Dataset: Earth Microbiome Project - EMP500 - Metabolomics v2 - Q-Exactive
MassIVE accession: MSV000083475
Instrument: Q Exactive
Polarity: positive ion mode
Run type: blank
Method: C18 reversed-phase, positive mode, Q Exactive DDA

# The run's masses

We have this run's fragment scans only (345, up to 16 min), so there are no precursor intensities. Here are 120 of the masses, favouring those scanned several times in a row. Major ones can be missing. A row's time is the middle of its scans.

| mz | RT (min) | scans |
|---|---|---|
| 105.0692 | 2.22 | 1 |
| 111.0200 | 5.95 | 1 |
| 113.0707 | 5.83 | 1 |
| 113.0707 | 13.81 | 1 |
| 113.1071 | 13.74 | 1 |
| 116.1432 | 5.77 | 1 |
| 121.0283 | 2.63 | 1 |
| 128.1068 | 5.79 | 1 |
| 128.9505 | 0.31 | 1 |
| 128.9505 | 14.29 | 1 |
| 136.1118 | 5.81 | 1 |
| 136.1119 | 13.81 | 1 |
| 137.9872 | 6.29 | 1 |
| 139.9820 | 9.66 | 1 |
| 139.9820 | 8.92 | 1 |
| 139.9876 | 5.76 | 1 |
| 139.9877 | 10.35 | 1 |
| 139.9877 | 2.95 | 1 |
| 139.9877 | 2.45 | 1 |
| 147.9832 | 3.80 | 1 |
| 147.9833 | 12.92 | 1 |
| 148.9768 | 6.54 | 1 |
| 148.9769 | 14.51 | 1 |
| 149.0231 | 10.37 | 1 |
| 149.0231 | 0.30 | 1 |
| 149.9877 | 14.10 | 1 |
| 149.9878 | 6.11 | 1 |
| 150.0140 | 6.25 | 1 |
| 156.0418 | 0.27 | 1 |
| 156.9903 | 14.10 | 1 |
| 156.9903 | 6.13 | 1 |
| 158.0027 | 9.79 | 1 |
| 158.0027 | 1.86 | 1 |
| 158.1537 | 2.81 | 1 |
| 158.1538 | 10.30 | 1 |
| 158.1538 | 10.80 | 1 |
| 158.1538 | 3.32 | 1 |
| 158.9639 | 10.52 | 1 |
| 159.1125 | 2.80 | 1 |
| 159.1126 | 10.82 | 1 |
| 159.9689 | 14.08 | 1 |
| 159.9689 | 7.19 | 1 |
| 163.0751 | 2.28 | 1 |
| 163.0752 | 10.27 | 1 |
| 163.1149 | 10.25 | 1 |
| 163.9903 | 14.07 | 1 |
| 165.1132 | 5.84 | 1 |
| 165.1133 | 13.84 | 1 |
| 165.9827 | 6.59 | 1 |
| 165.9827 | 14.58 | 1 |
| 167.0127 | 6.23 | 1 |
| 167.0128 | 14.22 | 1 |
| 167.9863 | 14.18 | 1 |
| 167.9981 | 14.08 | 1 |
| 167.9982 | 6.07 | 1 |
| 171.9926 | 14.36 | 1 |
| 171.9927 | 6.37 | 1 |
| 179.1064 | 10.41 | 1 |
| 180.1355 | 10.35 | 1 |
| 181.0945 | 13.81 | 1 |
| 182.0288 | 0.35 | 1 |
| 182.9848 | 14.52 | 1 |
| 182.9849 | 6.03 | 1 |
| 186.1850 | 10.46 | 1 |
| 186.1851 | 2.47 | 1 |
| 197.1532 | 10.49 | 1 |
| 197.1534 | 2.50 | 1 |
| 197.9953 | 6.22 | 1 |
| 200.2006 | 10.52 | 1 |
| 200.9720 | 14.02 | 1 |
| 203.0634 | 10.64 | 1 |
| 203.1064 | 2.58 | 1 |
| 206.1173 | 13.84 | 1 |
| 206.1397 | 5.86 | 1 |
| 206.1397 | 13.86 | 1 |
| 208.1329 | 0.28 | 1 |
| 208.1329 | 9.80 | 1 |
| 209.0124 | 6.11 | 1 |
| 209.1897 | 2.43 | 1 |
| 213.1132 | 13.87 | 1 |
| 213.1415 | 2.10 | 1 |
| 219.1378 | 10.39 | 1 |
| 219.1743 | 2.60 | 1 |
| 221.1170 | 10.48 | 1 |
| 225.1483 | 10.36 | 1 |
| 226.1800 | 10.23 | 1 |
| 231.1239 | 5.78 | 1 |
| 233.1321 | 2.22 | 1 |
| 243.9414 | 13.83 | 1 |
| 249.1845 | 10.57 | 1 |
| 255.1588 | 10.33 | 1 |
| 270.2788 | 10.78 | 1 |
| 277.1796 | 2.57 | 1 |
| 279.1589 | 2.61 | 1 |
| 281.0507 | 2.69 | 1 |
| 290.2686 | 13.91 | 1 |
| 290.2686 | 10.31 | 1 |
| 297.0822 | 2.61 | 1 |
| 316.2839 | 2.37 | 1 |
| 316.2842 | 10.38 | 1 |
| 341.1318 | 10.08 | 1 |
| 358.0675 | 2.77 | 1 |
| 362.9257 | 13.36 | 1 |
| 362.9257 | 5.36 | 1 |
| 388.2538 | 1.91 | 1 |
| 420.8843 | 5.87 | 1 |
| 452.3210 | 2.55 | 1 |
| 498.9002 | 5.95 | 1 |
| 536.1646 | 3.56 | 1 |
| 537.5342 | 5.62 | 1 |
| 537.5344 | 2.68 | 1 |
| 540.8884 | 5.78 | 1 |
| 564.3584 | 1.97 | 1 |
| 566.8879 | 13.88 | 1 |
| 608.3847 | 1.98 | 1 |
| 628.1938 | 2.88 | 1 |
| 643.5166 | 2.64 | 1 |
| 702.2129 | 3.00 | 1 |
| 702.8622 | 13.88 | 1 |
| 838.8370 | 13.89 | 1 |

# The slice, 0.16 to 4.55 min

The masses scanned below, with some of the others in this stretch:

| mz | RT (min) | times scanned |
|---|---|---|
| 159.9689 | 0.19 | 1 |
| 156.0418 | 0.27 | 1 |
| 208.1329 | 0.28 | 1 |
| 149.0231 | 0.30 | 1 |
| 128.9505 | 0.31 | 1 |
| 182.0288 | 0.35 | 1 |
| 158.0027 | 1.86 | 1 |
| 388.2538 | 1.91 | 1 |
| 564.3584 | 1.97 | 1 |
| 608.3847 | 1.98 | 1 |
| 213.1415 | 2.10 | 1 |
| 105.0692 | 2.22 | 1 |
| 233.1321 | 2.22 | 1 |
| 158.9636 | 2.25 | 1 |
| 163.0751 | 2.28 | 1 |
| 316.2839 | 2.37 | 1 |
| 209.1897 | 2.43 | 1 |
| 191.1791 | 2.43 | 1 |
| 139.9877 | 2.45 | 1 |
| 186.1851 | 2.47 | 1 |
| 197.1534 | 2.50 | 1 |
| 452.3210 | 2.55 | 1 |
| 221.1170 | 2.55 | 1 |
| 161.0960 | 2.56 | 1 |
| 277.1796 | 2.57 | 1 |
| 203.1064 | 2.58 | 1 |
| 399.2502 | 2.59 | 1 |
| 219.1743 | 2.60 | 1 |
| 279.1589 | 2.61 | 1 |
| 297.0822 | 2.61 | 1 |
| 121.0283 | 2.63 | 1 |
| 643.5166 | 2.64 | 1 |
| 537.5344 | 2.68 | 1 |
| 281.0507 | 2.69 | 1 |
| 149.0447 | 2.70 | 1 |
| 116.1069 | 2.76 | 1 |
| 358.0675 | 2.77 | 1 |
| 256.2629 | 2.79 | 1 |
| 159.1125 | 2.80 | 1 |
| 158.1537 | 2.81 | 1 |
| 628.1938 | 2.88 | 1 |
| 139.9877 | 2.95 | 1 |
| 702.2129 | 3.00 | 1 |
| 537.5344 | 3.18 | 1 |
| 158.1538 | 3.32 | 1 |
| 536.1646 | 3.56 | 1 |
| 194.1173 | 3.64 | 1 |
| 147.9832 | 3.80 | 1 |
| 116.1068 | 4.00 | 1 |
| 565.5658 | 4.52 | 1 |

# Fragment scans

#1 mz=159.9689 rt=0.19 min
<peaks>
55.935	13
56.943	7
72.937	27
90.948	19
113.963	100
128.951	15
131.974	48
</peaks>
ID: Reads as inorganic or metal-containing ion. Confidence 0.80.

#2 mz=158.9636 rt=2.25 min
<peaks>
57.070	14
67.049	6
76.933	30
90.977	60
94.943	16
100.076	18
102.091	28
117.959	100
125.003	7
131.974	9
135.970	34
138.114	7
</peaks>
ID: Reads as salt cluster ion. Confidence 0.80.

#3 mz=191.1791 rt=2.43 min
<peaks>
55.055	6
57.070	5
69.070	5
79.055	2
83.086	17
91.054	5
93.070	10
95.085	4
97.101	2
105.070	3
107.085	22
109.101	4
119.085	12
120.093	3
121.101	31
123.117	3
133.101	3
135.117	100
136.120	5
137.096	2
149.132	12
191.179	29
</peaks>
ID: Ion formula C14H23+; adduct and structure open. Confidence 1.00.
Peak formulas, by exact mass: 191.179 precursor | 149.132 C11H17+ (loss of C3H6) | 135.117 C10H15+ (loss of C4H8) | 121.101 C9H13+ (loss of C5H10) | 119.085 C9H11+ (loss of C5H12) | 109.101 C8H13+ (loss of C6H10) | 107.085 C8H11+ (loss of C6H12) | 95.085 C7H11+ (loss of C7H12) | 93.070 C7H9+ (loss of C7H14) | 91.054 C7H7+ (loss of C7H16) | 83.086 C6H11+ (loss of C8H12) | 69.070 C5H9+ (loss of C9H14) | 57.070 C4H9+ (loss of C10H14) | 55.055 C4H7+ (loss of C10H16)

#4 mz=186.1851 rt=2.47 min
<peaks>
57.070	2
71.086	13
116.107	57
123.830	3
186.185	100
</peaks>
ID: Ion C11H24NO+, likely [M+H]+ of C11H23NO; structure open. Confidence 0.99.
Possible structures for C11H23NO [M+H]+ (probability): 3-methyl-N-(2-methylbutyl)pentanamide, CCC(C)CNC(=O)CC(C)CC 0.12 | CCC(C)CNC(=O)C(C)C(C)C (in silico) 0.09 | N-[(2S)-2-methylbutyl]hexanamide, CCCCCC(=O)NCC(C)CC 0.06 | CCCCCNC(=O)CC(C)CC (in silico) 0.03 | none of these 0.70
Peak formulas, by exact mass: 186.185 precursor | 116.107 C6H14NO+ (loss of C5H10) | 71.086 C5H11+ (loss of C6H13NO) | 57.070 C4H9+ (loss of C7H15NO)

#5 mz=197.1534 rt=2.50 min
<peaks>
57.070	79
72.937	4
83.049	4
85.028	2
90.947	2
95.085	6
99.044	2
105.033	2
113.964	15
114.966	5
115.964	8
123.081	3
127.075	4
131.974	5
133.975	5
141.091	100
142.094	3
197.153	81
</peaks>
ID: Ion C12H21O2+, likely [M+H]+ of C12H20O2; structure open. Confidence 0.95.
Possible structures for C12H20O2 [M+H]+ (probability): 2-tert-butyl-5,5-dimethylcyclohexane-1,3-dione, CC1(C)CC(=O)C(C(C)(C)C)C(=O)C1 0.27 | 5,5-dimethyl-3-(2-methylpropoxy)cyclohex-2-en-1-one, CC(C)COC1=CC(=O)CC(C)(C)C1 0.06 | none of these 0.67
Peak formulas, by exact mass: 197.153 precursor | 141.091 C8H13O2+ (loss of C4H8) | 127.075 C7H11O2+ (loss of C5H10) | 95.085 C7H11+ (loss of C5H10O2) | 57.070 C4H9+ (loss of C8H12O2)

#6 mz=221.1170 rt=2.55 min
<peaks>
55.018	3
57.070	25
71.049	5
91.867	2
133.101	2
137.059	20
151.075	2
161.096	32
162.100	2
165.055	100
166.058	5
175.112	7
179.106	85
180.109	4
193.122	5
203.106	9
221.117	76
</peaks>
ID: Ion formula C13H17O3+; adduct and structure open. Confidence 1.00.
Peak formulas, by exact mass: 221.117 precursor | 203.106 C13H15O2+ (loss of H2O) | 193.122 C12H17O2+ (loss of CO) | 179.106 C11H15O2+ (loss of C2H2O) | 175.112 C12H15O+ (loss of CH2O2) | 165.055 C9H9O3+ (loss of C4H8) | 161.096 C11H13O+ (loss of C2H4O2) | 137.059 C8H9O2+ (loss of C5H8O) | 71.049 C4H7O+ (loss of C9H10O2) | 57.070 C4H9+ (loss of C9H8O3)

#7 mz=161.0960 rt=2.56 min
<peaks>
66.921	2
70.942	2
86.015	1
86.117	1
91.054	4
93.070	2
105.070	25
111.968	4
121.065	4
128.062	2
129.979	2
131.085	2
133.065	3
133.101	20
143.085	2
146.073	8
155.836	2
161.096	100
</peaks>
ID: Ion formula C11H13O+; adduct and structure open. Confidence 1.00.
Peak formulas, by exact mass: 161.096 precursor | 146.073 C10H10O+• | 143.085 C11H11+ (loss of H2O) | 133.101 C10H13+ (loss of CO) | 133.065 C9H9O+ (loss of C2H4) | 131.085 C10H11+ (loss of CH2O) | 121.065 C8H9O+ (loss of C3H4) | 105.070 C8H9+ (loss of C3H4O) | 93.070 C7H9+ (loss of C4H4O) | 91.054 C7H7+ (loss of C4H6O)

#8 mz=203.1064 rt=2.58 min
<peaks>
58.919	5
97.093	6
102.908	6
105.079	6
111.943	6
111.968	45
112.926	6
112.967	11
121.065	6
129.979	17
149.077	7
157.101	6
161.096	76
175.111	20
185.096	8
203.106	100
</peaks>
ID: Ion formula C13H15O2+; adduct and structure open. A better scan would help confirm this. Confidence 0.98.
Peak formulas, by exact mass: 203.106 precursor | 185.096 C13H13O+ (loss of H2O) | 175.111 C12H15O+ (loss of CO) | 161.096 C11H13O+ (loss of C2H2O) | 157.101 C12H13+ (loss of CH2O2) | 121.065 C8H9O+ (loss of C5H6O)

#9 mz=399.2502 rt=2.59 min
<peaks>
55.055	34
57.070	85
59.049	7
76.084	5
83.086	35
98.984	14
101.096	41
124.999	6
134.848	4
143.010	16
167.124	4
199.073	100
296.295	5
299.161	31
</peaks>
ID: [M+H]+ of C18H39O7P: Tri(butoxyethyl)phosphate, CCCCOCCOP(=O)(OCCOCCCC)OCCOCCCC. Confidence 0.97.
Possible structures for C18H39O7P [M+H]+ (probability): Tri(butoxyethyl)phosphate, CCCCOCCOP(=O)(OCCOCCCC)OCCOCCCC 0.97 | none of these 0.03
Peak formulas, by exact mass: 299.161 C12H28O6P+ (*OP(=O)(OCCOCCCC)OCCOCCCC) | 199.073 C6H16O5P+ | 143.010 C2H8O5P+ | 124.999 C2H6O4P+ | 101.096 C6H13O+ (*CCOCCCC) | 98.984 H4O4P+ | 83.086 C6H11+ | 59.049 C3H7O+ | 57.070 C4H9+ (*CCCC) | 55.055 C4H7+

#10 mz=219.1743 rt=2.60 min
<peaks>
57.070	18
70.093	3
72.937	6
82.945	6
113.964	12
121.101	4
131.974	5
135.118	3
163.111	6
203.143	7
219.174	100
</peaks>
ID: Ion C15H23O+, likely [M+H]+ of C15H22O; structure open. Confidence 0.92.
Possible structures for C15H22O [M+H]+ (probability): 3,5-Di-tert-butylbenzaldehyde, CC(C)(C)c1cc(C=O)cc(C(C)(C)C)c1 0.32 | C=C1C=C(C(C)(C)C)C(=O)C(C(C)(C)C)=C1 0.05 | none of these 0.63
Peak formulas, by exact mass: 219.174 precursor | 203.143 C14H19O+ (loss of CH4) | 163.111 C11H15O+ (loss of C4H8) | 121.101 C9H13+ (loss of C6H10O) | 57.070 C4H9+ (loss of C11H14O)

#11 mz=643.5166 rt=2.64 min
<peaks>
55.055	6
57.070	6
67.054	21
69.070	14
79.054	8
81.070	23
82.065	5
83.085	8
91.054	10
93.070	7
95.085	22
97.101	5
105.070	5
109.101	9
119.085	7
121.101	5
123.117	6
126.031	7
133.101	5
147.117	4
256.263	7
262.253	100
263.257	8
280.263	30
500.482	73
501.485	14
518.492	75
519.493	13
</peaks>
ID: Ion C36H72N2O5P+, likely [M+H]+ of C36H71N2O5P; structure open. Confidence 0.87. Class: Sphingolipids.
Possible structures for C36H71N2O5P [M+H]+ (probability): CCCCCCCCCC=CCCC=CC(O)C(COP(=O)(O)CCN)NC(=O)CCCCCCCCCCCCCCC 0.46 | none of these 0.54
Peak formulas, by exact mass: 518.492 C34H64NO2+ (loss of C2H8NO3P) | 500.482 C34H62NO+ | 280.263 C18H34NO+ | 262.253 C18H32N+ | 256.263 C16H34NO+ | 133.101 C10H13+ | 126.031 C2H9NO3P+ | 123.117 C9H15+ | 121.101 C9H13+ | 119.085 C9H11+ | 109.101 C8H13+ | 105.070 C8H9+ | 97.101 C7H13+ | 95.085 C7H11+ | 93.070 C7H9+ | 91.054 C7H7+ | 83.085 C6H11+ | 82.065 C5H8N+ | 81.070 C6H9+ | 79.054 C6H7+ | 69.070 C5H9+ | 67.054 C5H7+ | 57.070 C4H9+ | 55.055 C4H7+

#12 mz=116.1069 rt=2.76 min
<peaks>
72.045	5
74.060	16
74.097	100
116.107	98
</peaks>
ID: Ion formula C6H14NO+; adduct and structure open. Confidence 1.00. Class: Carboxylic acids and derivatives.
Peak formulas, by exact mass: 116.107 precursor | 74.097 C4H12N+ (loss of C2H2O) | 74.060 C3H8NO+ (loss of C3H6) | 72.045 C3H6NO+ (loss of C3H8)

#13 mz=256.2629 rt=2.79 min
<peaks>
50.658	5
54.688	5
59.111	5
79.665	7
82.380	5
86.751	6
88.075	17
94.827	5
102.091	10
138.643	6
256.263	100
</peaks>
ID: Ion C16H34NO+, likely [M+H]+ of C16H33NO; structure open.

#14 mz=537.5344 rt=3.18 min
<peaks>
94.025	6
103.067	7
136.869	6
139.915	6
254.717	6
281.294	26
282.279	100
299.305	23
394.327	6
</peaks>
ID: Ion C34H69N2O2+, likely [M+H]+ of C34H68N2O2; structure open. Confidence 0.97. Class: Fatty Acyls.
Possible structures for C34H68N2O2 [M+H]+ (probability): N-[2-(hexadecanoylamino)ethyl]hexadecanamide, CCCCCCCCCCCCCCCC(=O)NCCNC(=O)CCCCCCCCCCCCCCC 0.52 | 2-hexyl-N-[2-(2-hexyldecanoylamino)ethyl]decanamide, CCCCCCCCC(CCCCCC)C(=O)NCCNC(=O)C(CCCCCC)CCCCCCCC 0.04 | none of these 0.44
Peak formulas, by exact mass: 299.305 C18H39N2O+ | 282.279 C18H36NO+ | 281.294 C18H37N2+

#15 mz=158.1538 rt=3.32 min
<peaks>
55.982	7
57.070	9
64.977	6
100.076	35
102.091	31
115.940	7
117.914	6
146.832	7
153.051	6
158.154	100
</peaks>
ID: Ion C9H20NO+, likely [M+H]+ of C9H19NO; structure open. Confidence 0.92.
Possible structures for C9H19NO [M+H]+ (probability): N,N-dibutylformamide, CCCCN(C=O)CCCC 0.20 | none of these 0.80
Peak formulas, by exact mass: 158.154 precursor | 102.091 C5H12NO+ (loss of C4H8) | 100.076 C5H10NO+ (loss of C4H10) | 57.070 C4H9+ (loss of C5H11NO)

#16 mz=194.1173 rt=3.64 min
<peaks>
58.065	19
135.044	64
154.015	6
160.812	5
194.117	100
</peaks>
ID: Ion C11H16NO2+, likely [M+H]+ of C11H15NO2; structure open. Confidence 0.91.
Possible structures for C11H15NO2 [M+H]+ (probability): 1,3-Benzodioxolylbutanamine, CCC(N)Cc1ccc2c(c1)OCO2 0.26 | 3-[[ethyl(methyl)amino]methyl]benzoic acid, CCN(C)Cc1cccc(C(=O)O)c1 0.05 | CNC(C)Cc1cccc(C(=O)O)c1 (in silico) 0.03 | none of these 0.66
Peak formulas, by exact mass: 194.117 precursor | 135.044 C8H7O2+ (loss of C3H9N) | 58.065 C3H8N+ (loss of C8H8O2)

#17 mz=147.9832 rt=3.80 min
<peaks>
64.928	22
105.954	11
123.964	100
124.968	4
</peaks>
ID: Reads as inorganic or metal-containing ion. Confidence 0.80.

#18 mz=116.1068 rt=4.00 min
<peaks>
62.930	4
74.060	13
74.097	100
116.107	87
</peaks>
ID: Ion formula C6H14NO+; adduct and structure open. Confidence 0.99. Class: Carboxylic acids and derivatives.
Peak formulas, by exact mass: 116.107 precursor | 74.097 C4H12N+ (loss of C2H2O) | 74.060 C3H8NO+ (loss of C3H6)

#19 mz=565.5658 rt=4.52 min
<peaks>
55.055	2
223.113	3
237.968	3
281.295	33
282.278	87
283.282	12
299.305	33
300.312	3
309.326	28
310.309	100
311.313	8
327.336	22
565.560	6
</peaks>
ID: [M+H]+ of C36H72N2O2; a weak lead is N-[2-(hexadecanoylamino)ethyl]octadecanamide, CCCCCCCCCCCCCCCCCC(=O)NCCNC(=O)CCCCCCCCCCCCCCC or something close to it. Confidence 0.52.
Possible structures for C36H72N2O2 [M+H]+ (probability): N-[2-(hexadecanoylamino)ethyl]octadecanamide, CCCCCCCCCCCCCCCCCC(=O)NCCNC(=O)CCCCCCCCCCCCCCC 0.43 | none of these 0.57
Peak formulas, by exact mass: 565.560 precursor | 327.336 C20H43N2O+ | 310.309 C20H40NO+ | 309.326 C20H41N2+ | 299.305 C18H39N2O+ | 282.278 C18H36NO+ | 281.295 C18H37N2+

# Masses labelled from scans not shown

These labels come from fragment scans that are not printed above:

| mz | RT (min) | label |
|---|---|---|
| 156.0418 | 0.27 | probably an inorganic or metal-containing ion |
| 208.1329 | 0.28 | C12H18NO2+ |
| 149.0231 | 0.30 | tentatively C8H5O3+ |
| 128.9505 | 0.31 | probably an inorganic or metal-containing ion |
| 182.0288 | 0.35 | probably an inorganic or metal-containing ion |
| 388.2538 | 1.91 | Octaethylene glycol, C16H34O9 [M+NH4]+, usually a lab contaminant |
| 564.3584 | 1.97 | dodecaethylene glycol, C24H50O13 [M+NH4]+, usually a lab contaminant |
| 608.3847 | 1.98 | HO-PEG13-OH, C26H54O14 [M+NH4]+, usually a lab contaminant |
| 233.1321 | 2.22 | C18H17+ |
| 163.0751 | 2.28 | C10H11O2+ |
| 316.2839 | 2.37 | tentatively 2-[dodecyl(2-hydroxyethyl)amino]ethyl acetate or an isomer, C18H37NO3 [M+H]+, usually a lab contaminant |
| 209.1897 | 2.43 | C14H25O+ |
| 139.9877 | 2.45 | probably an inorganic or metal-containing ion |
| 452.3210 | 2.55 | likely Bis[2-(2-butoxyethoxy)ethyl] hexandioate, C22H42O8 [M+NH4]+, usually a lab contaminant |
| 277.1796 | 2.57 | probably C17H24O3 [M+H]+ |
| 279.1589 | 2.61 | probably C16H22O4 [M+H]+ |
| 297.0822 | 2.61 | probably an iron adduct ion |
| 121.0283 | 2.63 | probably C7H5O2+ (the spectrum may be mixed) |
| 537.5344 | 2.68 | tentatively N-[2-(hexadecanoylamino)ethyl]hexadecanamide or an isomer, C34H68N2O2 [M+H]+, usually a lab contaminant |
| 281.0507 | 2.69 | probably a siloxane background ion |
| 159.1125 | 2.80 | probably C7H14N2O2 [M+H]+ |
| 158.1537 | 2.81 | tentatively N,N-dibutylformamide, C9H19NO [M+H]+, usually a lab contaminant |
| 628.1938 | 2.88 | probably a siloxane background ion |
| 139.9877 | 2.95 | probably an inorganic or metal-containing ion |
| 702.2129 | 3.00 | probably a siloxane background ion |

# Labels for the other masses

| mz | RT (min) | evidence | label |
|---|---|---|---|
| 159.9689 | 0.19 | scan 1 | probably an inorganic or metal-containing ion |
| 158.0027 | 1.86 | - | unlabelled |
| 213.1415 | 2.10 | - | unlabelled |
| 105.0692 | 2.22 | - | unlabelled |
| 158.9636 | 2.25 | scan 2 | probably a salt cluster ion |
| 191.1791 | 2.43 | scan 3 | C14H23+ |
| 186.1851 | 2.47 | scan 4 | probably C11H23NO [M+H]+ |
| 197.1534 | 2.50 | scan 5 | probably C12H20O2 [M+H]+ |
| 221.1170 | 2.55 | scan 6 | C13H17O3+ |
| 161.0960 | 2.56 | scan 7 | C11H13O+ |
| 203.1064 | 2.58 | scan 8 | probably C13H15O2+ |
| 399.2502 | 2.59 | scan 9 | Tri(butoxyethyl)phosphate, C18H39O7P [M+H]+, usually a lab contaminant |
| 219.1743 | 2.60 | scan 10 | probably C15H22O [M+H]+ |
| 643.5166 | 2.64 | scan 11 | probably C36H71N2O5P [M+H]+ |
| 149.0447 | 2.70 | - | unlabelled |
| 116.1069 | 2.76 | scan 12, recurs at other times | C6H14NO+ (perhaps background, or a peak's tail) |
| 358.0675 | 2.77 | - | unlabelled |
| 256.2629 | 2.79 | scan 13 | probably C16H33NO [M+H]+ |
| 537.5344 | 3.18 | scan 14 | probably C34H68N2O2 [M+H]+ |
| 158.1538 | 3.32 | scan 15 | probably C9H19NO [M+H]+ |
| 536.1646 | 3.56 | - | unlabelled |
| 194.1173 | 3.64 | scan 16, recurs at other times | probably C11H15NO2 [M+H]+ (perhaps background, or a peak's tail) |
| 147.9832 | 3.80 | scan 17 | probably an inorganic or metal-containing ion |
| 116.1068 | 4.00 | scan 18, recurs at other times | C6H14NO+ (perhaps background, or a peak's tail) |
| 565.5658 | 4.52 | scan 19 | tentatively N-[2-(hexadecanoylamino)ethyl]octadecanamide or an isomer, C36H72N2O2 [M+H]+, usually a lab contaminant |